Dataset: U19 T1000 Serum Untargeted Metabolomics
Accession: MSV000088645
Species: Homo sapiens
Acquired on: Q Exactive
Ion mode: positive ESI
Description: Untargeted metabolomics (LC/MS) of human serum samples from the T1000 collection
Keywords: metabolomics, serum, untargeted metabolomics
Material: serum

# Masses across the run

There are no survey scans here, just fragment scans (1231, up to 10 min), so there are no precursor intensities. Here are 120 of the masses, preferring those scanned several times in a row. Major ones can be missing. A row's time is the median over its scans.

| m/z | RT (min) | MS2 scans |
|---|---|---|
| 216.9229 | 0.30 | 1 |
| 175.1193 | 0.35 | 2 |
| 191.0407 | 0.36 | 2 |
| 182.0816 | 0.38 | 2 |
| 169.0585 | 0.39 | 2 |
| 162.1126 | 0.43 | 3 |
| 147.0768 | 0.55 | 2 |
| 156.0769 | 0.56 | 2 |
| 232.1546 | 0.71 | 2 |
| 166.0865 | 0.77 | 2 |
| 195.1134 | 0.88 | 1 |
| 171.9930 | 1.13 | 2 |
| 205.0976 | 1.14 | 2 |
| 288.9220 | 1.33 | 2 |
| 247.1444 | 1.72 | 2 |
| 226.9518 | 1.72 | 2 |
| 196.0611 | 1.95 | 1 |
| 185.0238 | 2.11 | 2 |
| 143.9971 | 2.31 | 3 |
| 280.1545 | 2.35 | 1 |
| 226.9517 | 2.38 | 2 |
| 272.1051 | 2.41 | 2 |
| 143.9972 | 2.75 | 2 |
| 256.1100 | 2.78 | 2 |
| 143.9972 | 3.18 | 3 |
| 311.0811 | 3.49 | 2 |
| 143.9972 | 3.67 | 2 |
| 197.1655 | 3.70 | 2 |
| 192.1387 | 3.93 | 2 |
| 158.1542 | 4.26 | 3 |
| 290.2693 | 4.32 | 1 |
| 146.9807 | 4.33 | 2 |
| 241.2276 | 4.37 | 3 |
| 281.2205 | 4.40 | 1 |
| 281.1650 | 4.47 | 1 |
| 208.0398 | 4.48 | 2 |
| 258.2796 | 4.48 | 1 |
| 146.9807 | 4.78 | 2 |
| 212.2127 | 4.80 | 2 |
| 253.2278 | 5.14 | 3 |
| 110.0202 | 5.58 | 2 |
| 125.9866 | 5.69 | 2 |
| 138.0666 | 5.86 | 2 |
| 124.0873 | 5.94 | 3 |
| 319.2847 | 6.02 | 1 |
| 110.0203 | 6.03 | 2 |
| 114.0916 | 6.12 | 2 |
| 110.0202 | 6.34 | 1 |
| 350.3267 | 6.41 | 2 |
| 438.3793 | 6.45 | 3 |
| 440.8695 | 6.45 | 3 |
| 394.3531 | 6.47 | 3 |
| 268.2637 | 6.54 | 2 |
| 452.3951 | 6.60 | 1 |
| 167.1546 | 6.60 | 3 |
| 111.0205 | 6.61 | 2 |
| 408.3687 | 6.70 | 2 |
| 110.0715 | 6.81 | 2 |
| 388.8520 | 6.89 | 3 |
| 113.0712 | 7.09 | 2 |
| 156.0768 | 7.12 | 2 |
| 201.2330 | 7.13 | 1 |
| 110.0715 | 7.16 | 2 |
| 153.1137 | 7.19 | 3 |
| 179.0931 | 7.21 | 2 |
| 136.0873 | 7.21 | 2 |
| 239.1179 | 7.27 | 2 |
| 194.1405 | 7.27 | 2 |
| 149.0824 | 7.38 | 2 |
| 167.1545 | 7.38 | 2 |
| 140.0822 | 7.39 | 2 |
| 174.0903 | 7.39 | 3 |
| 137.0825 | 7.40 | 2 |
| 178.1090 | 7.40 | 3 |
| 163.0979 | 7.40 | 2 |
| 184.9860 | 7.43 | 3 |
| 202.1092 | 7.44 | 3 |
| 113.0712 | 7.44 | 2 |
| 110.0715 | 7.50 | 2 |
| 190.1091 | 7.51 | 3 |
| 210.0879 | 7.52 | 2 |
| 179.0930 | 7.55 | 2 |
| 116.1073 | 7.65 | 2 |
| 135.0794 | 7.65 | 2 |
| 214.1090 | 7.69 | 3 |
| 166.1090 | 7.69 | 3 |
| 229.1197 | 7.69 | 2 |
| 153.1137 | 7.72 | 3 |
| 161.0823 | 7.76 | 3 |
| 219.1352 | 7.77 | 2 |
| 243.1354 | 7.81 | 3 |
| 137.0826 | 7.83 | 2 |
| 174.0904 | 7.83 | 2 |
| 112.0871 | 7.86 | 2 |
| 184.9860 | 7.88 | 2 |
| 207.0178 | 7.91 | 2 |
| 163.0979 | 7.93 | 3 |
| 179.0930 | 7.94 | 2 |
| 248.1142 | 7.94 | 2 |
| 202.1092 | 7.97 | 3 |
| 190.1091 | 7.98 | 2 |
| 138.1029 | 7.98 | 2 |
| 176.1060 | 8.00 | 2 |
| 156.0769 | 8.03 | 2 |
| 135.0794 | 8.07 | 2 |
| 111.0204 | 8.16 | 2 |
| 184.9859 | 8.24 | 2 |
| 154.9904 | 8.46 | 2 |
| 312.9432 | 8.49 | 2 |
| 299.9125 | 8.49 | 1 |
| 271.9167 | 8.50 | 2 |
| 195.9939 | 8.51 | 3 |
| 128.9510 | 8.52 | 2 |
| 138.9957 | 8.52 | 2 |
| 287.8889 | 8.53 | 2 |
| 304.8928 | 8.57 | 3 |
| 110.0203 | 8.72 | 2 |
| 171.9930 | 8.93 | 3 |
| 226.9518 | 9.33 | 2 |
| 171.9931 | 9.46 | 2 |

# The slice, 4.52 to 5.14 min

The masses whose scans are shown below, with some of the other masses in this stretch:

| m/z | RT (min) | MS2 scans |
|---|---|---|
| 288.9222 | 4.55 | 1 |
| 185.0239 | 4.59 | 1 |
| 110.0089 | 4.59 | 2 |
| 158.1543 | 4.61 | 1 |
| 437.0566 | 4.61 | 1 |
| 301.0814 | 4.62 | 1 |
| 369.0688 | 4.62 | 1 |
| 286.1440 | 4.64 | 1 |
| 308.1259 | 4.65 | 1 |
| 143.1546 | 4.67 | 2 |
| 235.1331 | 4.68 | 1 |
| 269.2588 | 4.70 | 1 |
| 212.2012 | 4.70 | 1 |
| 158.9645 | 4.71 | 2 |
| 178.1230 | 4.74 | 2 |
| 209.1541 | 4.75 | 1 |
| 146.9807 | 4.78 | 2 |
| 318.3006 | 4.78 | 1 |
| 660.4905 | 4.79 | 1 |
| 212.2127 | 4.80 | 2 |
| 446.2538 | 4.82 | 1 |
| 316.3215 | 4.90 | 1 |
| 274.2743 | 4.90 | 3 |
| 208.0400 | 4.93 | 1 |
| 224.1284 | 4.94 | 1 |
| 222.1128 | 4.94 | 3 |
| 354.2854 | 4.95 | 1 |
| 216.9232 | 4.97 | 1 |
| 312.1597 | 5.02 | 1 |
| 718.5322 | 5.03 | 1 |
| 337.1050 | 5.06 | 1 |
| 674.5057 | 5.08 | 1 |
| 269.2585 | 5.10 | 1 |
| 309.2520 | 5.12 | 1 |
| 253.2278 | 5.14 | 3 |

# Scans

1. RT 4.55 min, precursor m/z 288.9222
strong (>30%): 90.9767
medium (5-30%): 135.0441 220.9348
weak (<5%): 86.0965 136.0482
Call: Reads as inorganic or metal-containing ion.

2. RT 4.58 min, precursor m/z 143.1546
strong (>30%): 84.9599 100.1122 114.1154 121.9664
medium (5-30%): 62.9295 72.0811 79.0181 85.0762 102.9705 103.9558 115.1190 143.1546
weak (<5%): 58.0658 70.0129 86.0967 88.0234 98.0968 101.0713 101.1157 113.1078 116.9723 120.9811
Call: Ion C8H19N2+, likely [M+H]+ of C8H18N2; structure open.
Peaks: 143.1546 = C8H19N2+ precursor; 100.1122 = C6H14N+ (C2H5N lost); 85.0762 = C4H9N2+ (C4H10 lost); 72.0811 = C4H10N+ (C4H9N lost)

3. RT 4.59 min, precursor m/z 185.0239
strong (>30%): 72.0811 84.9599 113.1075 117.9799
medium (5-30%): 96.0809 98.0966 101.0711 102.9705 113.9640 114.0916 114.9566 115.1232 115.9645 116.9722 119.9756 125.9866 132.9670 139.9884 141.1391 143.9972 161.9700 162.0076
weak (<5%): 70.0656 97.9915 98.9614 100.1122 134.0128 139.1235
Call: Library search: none. No formula scored well.

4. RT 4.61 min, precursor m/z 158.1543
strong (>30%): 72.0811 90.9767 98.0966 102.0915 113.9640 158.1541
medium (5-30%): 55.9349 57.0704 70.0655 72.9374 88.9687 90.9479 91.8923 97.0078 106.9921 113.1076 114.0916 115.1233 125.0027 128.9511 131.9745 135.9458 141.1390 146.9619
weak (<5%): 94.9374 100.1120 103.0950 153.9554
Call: Ion C9H20NO+, likely [M+H]+ of C9H19NO; structure open.

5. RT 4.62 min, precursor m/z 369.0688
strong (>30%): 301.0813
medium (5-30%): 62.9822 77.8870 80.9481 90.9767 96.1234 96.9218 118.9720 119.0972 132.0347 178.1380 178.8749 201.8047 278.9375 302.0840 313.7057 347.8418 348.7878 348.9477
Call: Reads as inorganic or metal-containing ion.

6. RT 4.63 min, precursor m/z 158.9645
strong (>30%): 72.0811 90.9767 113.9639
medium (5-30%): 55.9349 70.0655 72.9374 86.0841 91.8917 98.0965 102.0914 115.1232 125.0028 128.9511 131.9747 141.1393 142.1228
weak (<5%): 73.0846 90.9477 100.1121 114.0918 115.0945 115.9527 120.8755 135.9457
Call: Reads as salt cluster ion. This scan alone may not settle the call.

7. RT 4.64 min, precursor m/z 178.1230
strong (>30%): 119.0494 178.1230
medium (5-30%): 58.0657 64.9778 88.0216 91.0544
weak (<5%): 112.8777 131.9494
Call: Composition C11H16NO+; not identified further.
Peaks: 178.1230 = C11H16NO+ precursor; 119.0494 = C8H7O+ (C3H9N lost); 91.0544 = C7H7+ (C4H9NO lost); 58.0657 = C3H8N+ (C8H8O lost)

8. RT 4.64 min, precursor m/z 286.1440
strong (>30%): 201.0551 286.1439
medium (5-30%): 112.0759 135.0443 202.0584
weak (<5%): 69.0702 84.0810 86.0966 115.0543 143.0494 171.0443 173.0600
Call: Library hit: Piperine; C17H19NO3; [M+H]+; c1c(C=CC=CC(=O)N2CCCCC2)ccc2c1OCO2. Stereochemistry is not determined.
Peaks: 286.1439 = C17H20NO3+ precursor; 201.0551 = C12H9O3+ from *C(=O)C=CC=Cc1ccc2c(c1)OCO2; 173.0600 = C11H9O2+ from *C=CC=Cc1ccc2c(c1)OCO2; 171.0443 = C11H7O2+ (C6H13NO lost); 143.0494 = C10H7O+ (C7H13NO2 lost); 135.0443 = C8H7O2+ (C9H13NO lost); 115.0543 = C9H7+ (C8H13NO3 lost); 112.0759 = C6H10NO+ from *C(=O)N1CCCCC1; 86.0966 = C5H12N+ from *N1CCCCC1; 84.0810 = C5H10N+ tetrahydropyridinium (piperidine type); 69.0702 = C5H9+

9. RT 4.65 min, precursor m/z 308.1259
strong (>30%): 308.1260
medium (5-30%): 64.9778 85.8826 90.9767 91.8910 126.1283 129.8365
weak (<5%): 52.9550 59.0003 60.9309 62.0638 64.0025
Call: Appears at about the same time as scan 8, and together they fit one molecule, C17H19NO3, as [M+H]+ there and [M+Na]+ here. The ion is then C17H19NNaO3+.

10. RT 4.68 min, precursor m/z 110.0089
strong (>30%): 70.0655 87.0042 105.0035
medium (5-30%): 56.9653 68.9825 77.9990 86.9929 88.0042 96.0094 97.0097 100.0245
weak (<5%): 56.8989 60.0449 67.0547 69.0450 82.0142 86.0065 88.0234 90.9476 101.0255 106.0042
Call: Probably not a sample metabolite as such: magnesium adduct ion, MgC3H4NO2+.

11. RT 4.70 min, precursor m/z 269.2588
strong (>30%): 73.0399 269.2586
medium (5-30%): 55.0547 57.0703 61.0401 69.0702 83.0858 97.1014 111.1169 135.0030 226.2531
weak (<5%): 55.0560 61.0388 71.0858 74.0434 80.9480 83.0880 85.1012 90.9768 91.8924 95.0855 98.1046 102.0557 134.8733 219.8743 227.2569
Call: Ion C16H33N2O+, likely [M+H]+ of C16H32N2O; structure open.
Peaks: 269.2586 = C16H33N2O+ precursor; 226.2531 = C15H32N+ (HNCO lost); 111.1169 = C8H15+ (C8H18N2O lost); 97.1014 = C7H13+ (C9H20N2O lost); 83.0858 = C6H11+ (C10H22N2O lost); 73.0399 = C2H5N2O+ (C14H28 lost); 69.0702 = C5H9+; 57.0703 = C4H9+; 55.0547 = C4H7+

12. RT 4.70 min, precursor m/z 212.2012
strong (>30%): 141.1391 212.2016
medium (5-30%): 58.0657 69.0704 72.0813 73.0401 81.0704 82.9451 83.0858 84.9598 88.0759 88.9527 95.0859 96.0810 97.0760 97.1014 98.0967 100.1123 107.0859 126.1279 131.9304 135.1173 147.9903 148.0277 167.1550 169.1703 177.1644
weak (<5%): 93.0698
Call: Ion C13H26NO+, likely [M+H]+ of C13H25NO; structure open.

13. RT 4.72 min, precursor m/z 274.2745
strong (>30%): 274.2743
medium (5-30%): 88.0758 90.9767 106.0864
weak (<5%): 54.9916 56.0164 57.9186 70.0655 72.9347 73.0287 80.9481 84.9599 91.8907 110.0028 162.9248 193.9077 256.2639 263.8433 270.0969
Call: Composition C16H36NO2+; not identified further. This scan alone may not settle the call.

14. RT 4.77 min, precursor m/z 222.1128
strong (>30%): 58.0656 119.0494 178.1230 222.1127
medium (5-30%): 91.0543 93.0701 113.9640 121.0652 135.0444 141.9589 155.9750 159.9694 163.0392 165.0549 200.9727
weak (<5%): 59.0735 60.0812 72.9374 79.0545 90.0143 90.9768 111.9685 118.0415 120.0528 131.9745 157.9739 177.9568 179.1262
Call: Composition C12H16NO3+; not identified further.
Peaks: 222.1127 = C12H16NO3+ precursor; 178.1230 = C11H16NO+ (CO2 lost); 165.0549 = C9H9O3+ (C3H7N lost); 163.0392 = C9H7O3+ (C3H9N lost); 135.0444 = C8H7O2+ (C4H9NO lost); 121.0652 = C8H9O+ (C4H7NO2 lost); 119.0494 = C8H7O+ (C4H9NO2 lost); 93.0701 = C7H9+ (C5H7NO3 lost); 91.0543 = C7H7+ (C5H9NO3 lost); 79.0545 = C6H7+ (C6H9NO3 lost); 60.0812 = C3H10N+ (C9H6O3 lost); 58.0656 = C3H8N+ (C9H8O3 lost)

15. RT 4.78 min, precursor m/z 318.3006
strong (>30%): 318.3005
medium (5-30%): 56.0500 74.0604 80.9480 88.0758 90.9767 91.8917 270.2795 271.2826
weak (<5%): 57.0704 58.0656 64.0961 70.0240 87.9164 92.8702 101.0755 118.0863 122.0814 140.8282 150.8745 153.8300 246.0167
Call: Composition C18H40NO3+; not identified further. This scan alone may not settle the call.
Peaks: 318.3005 = C18H40NO3+ precursor; 270.2795 = C17H36NO+ (CH4O2 lost); 122.0814 = C4H12NO3+ (C14H28 lost); 118.0863 = C5H12NO2+; 88.0758 = C4H10NO+; 74.0604 = C3H8NO+; 58.0656 = C3H8N+; 57.0704 = C4H9+; 56.0500 = C3H6N+
Ranked candidates for C18H36O3 [M+NH4]+: 2-hydroxyoctadecanoate, CCCCCCCCCCCCCCCCC(O)C(=O)O: 0.14; 10(S)-Hydroxyoctadecanoic acid, CCCCCCCCC(O)CCCCCCCCC(=O)O: 0.07; 7-hydroxyoctadecanoic acid, CCCCCCCCCCCC(O)CCCCCC(=O)O: 0.05; none of these: 0.74

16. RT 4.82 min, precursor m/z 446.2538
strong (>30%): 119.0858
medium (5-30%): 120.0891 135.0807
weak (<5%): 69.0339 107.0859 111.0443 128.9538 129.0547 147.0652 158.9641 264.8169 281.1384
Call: Ion C25H36NO6+, likely [M+NH4]+ of C25H32O6; structure open.
Peaks: 135.0807 = C9H11O+; 119.0858 = C9H11+; 69.0339 = C4H5O+
Ranked candidates for C25H32O6 [M+NH4]+: Cc1ccc(C2OC(C(O)CO)C3OC(c4ccc(C)c(C)c4)OC(C)C3O2)cc1C: 0.13; Cc1ccc(C2OC3COC(c4ccc(C(C)C)cc4)OC3C(C(O)CO)O2)cc1C: 0.09; Cc1ccc(C2OCC3OC(c4ccc(C(C)C)cc4)OC(C(O)CO)C3O2)cc1C: 0.05; none of these: 0.73

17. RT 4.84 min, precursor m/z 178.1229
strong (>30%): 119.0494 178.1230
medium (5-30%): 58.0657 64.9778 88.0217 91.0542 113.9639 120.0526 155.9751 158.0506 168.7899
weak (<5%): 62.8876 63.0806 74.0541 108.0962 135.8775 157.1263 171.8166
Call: Composition C11H16NO+; not identified further. This scan alone may not settle the call.
Peaks: 178.1230 = C11H16NO+ precursor; 119.0494 = C8H7O+ (C3H9N lost); 91.0542 = C7H7+ (C4H9NO lost); 58.0657 = C3H8N+ (C8H8O lost)
Ranked candidates for C11H16NO [M]+: trimethyl(phenacyl)azanium, C[N+](C)(C)CC(=O)c1ccccc1: 0.35; (2-formylphenyl)methyl-trimethylazanium, C[N+](C)(C)Cc1ccccc1C=O: 0.21; (3-formylphenyl)methyl-trimethylazanium, C[N+](C)(C)Cc1cccc(C=O)c1: 0.06; [(E)-2-(4-hydroxyphenyl)ethenyl]-trimethylazanium, C[N+](C)(C)C=Cc1ccc(O)cc1: 0.05; (4-formylphenyl)methyl-trimethylazanium, C[N+](C)(C)Cc1ccc(C=O)cc1: 0.03; none of these: 0.30

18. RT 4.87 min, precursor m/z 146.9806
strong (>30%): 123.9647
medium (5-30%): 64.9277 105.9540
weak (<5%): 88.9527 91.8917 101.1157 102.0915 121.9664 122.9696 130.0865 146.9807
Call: Reads as inorganic or metal-containing ion.

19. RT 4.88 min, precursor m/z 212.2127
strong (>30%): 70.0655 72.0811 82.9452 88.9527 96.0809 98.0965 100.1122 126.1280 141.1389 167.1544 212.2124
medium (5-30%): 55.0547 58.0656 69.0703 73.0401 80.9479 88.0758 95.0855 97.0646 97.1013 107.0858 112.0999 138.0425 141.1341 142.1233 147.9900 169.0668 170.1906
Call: Ion C12H26N3+, likely [M+H]+ of C12H25N3; structure open.
Peaks: 212.2124 = C12H26N3+ precursor; 170.1906 = C11H24N+ (CH2N2 lost); 167.1544 = C10H19N2+ (C2H7N lost); 141.1389 = C8H17N2+ (C4H9N lost); 126.1280 = C8H16N+ (C4H10N2 lost); 107.0858 = C8H11+; 100.1122 = C6H14N+ (C6H12N2 lost); 98.0965 = C6H12N+ (C6H14N2 lost); 97.1013 = C7H13+ (C5H13N3 lost); 96.0809 = C6H10N+ (C6H16N2 lost); 95.0855 = C7H11+ (C5H15N3 lost); 72.0811 = C4H10N+ (C8H16N2 lost); 70.0655 = C4H8N+ (C8H18N2 lost); 69.0703 = C5H9+ (C7H17N3 lost); 58.0656 = C3H8N+ (C9H18N2 lost); 55.0547 = C4H7+ (C8H19N3 lost)

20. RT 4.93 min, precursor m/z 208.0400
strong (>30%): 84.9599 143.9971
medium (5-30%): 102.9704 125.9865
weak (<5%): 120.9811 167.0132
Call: Probably not a sample metabolite as such: calcium adduct ion, CaC7H10N3O2+.

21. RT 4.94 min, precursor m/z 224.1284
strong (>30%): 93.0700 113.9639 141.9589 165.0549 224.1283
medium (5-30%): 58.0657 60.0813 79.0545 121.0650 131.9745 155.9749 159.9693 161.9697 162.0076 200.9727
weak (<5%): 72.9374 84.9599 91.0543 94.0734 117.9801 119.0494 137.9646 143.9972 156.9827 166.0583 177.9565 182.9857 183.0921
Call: Composition C12H18NO3+; not identified further.
Peaks: 224.1283 = C12H18NO3+ precursor; 165.0549 = C9H9O3+ (C3H9N lost); 121.0650 = C8H9O+ (C4H9NO2 lost); 119.0494 = C8H7O+ (C4H11NO2 lost); 93.0700 = C7H9+ (C5H9NO3 lost); 91.0543 = C7H7+ (C5H11NO3 lost); 79.0545 = C6H7+ (C6H11NO3 lost); 60.0813 = C3H10N+ (C9H8O3 lost); 58.0657 = C3H8N+ (C9H10O3 lost)

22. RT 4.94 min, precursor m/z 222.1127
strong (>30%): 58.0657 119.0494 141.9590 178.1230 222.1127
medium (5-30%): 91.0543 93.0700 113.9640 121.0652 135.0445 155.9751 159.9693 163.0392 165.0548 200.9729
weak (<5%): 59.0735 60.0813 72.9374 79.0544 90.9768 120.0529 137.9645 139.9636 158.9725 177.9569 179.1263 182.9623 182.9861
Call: Composition C12H16NO3+; not identified further.
Peaks: 222.1127 = C12H16NO3+ precursor; 178.1230 = C11H16NO+ (CO2 lost); 165.0548 = C9H9O3+ (C3H7N lost); 163.0392 = C9H7O3+ (C3H9N lost); 135.0445 = C8H7O2+ (C4H9NO lost); 121.0652 = C8H9O+ (C4H7NO2 lost); 119.0494 = C8H7O+ (C4H9NO2 lost); 93.0700 = C7H9+ (C5H7NO3 lost); 91.0543 = C7H7+ (C5H9NO3 lost); 79.0544 = C6H7+ (C6H9NO3 lost); 60.0813 = C3H10N+ (C9H6O3 lost); 58.0657 = C3H8N+ (C9H8O3 lost)

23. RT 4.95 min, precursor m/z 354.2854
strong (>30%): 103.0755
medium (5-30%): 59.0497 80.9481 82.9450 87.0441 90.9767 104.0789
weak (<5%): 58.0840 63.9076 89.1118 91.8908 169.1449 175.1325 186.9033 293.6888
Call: Ion C17H40NO6+, likely [M+NH4]+ of C17H36O6; structure open. Class: Organooxygen compounds.
Peaks: 103.0755 = C5H11O2+; 87.0441 = C4H7O2+; 59.0497 = C3H7O+
Ranked candidates for C17H36O6 [M+NH4]+: CCCCCCOCCOCCOCCOCCOCCOC: 0.15; none of these: 0.85

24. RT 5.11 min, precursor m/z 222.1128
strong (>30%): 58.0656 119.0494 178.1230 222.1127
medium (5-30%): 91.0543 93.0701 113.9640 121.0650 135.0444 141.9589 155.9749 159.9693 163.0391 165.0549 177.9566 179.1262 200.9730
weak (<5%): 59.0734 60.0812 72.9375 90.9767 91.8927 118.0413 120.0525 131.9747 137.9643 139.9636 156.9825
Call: Composition C12H16NO3+; not identified further.
Peaks: 222.1127 = C12H16NO3+ precursor; 178.1230 = C11H16NO+ (CO2 lost); 165.0549 = C9H9O3+ (C3H7N lost); 163.0391 = C9H7O3+ (C3H9N lost); 135.0444 = C8H7O2+ (C4H9NO lost); 121.0650 = C8H9O+ (C4H7NO2 lost); 119.0494 = C8H7O+ (C4H9NO2 lost); 93.0701 = C7H9+ (C5H7NO3 lost); 91.0543 = C7H7+ (C5H9NO3 lost); 60.0812 = C3H10N+ (C9H6O3 lost); 58.0656 = C3H8N+ (C9H8O3 lost)

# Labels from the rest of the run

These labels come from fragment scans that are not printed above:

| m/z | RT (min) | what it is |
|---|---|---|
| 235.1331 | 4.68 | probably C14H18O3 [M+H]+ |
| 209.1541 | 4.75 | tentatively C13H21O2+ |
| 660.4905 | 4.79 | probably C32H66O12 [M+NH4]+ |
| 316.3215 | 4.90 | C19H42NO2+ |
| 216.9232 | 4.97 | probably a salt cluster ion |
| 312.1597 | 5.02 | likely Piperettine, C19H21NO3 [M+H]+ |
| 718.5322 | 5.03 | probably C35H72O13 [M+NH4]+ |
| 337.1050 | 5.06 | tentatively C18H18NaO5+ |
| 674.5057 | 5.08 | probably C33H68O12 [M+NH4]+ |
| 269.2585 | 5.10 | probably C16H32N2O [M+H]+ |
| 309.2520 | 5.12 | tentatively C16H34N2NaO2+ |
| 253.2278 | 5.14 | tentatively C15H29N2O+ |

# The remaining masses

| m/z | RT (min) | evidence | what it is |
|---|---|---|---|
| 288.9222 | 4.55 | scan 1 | probably an inorganic or metal-containing ion |
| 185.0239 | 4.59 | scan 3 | no label |
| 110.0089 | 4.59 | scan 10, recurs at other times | probably a magnesium adduct ion (perhaps background, or a peak's tail) |
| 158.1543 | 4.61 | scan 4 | probably C9H19NO [M+H]+ |
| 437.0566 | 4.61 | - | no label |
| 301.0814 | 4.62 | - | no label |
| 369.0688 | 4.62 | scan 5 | probably an inorganic or metal-containing ion |
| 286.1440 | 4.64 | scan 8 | putatively Piperine, C17H19NO3 [M+H]+ |
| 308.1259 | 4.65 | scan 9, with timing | probably [M+Na]+ of the molecule that gives 286.1440 (putatively Piperine) |
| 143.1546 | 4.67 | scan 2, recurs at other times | probably C8H18N2 [M+H]+ (perhaps background, or a peak's tail) |
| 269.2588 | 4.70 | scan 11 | probably C16H32N2O [M+H]+ |
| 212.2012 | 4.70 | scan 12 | probably C13H25NO [M+H]+ |
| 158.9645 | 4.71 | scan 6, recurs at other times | probably a salt cluster ion (perhaps background, or a peak's tail) |
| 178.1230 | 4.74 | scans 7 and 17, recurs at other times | C11H16NO+ (perhaps background, or a peak's tail) |
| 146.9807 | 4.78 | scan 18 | probably an inorganic or metal-containing ion |
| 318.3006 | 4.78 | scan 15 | probably C18H40NO3+ |
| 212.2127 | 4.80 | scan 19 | probably C12H25N3 [M+H]+ |
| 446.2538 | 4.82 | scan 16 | probably C25H32O6 [M+NH4]+ |
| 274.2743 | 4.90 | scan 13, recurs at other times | probably C16H36NO2+ (perhaps background, or a peak's tail) |
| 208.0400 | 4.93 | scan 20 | probably a calcium adduct ion |
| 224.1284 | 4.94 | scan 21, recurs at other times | C12H18NO3+ (perhaps background, or a peak's tail) |
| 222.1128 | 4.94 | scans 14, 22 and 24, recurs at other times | C12H16NO3+ (perhaps background, or a peak's tail) |
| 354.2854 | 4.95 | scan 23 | probably C17H36O6 [M+NH4]+ |

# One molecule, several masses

- At 4.64 min, 2 masses probably come from one molecule, putatively Piperine (C17H19NO3): 286.1440 [M+H]+ and 308.1259 [M+Na]+.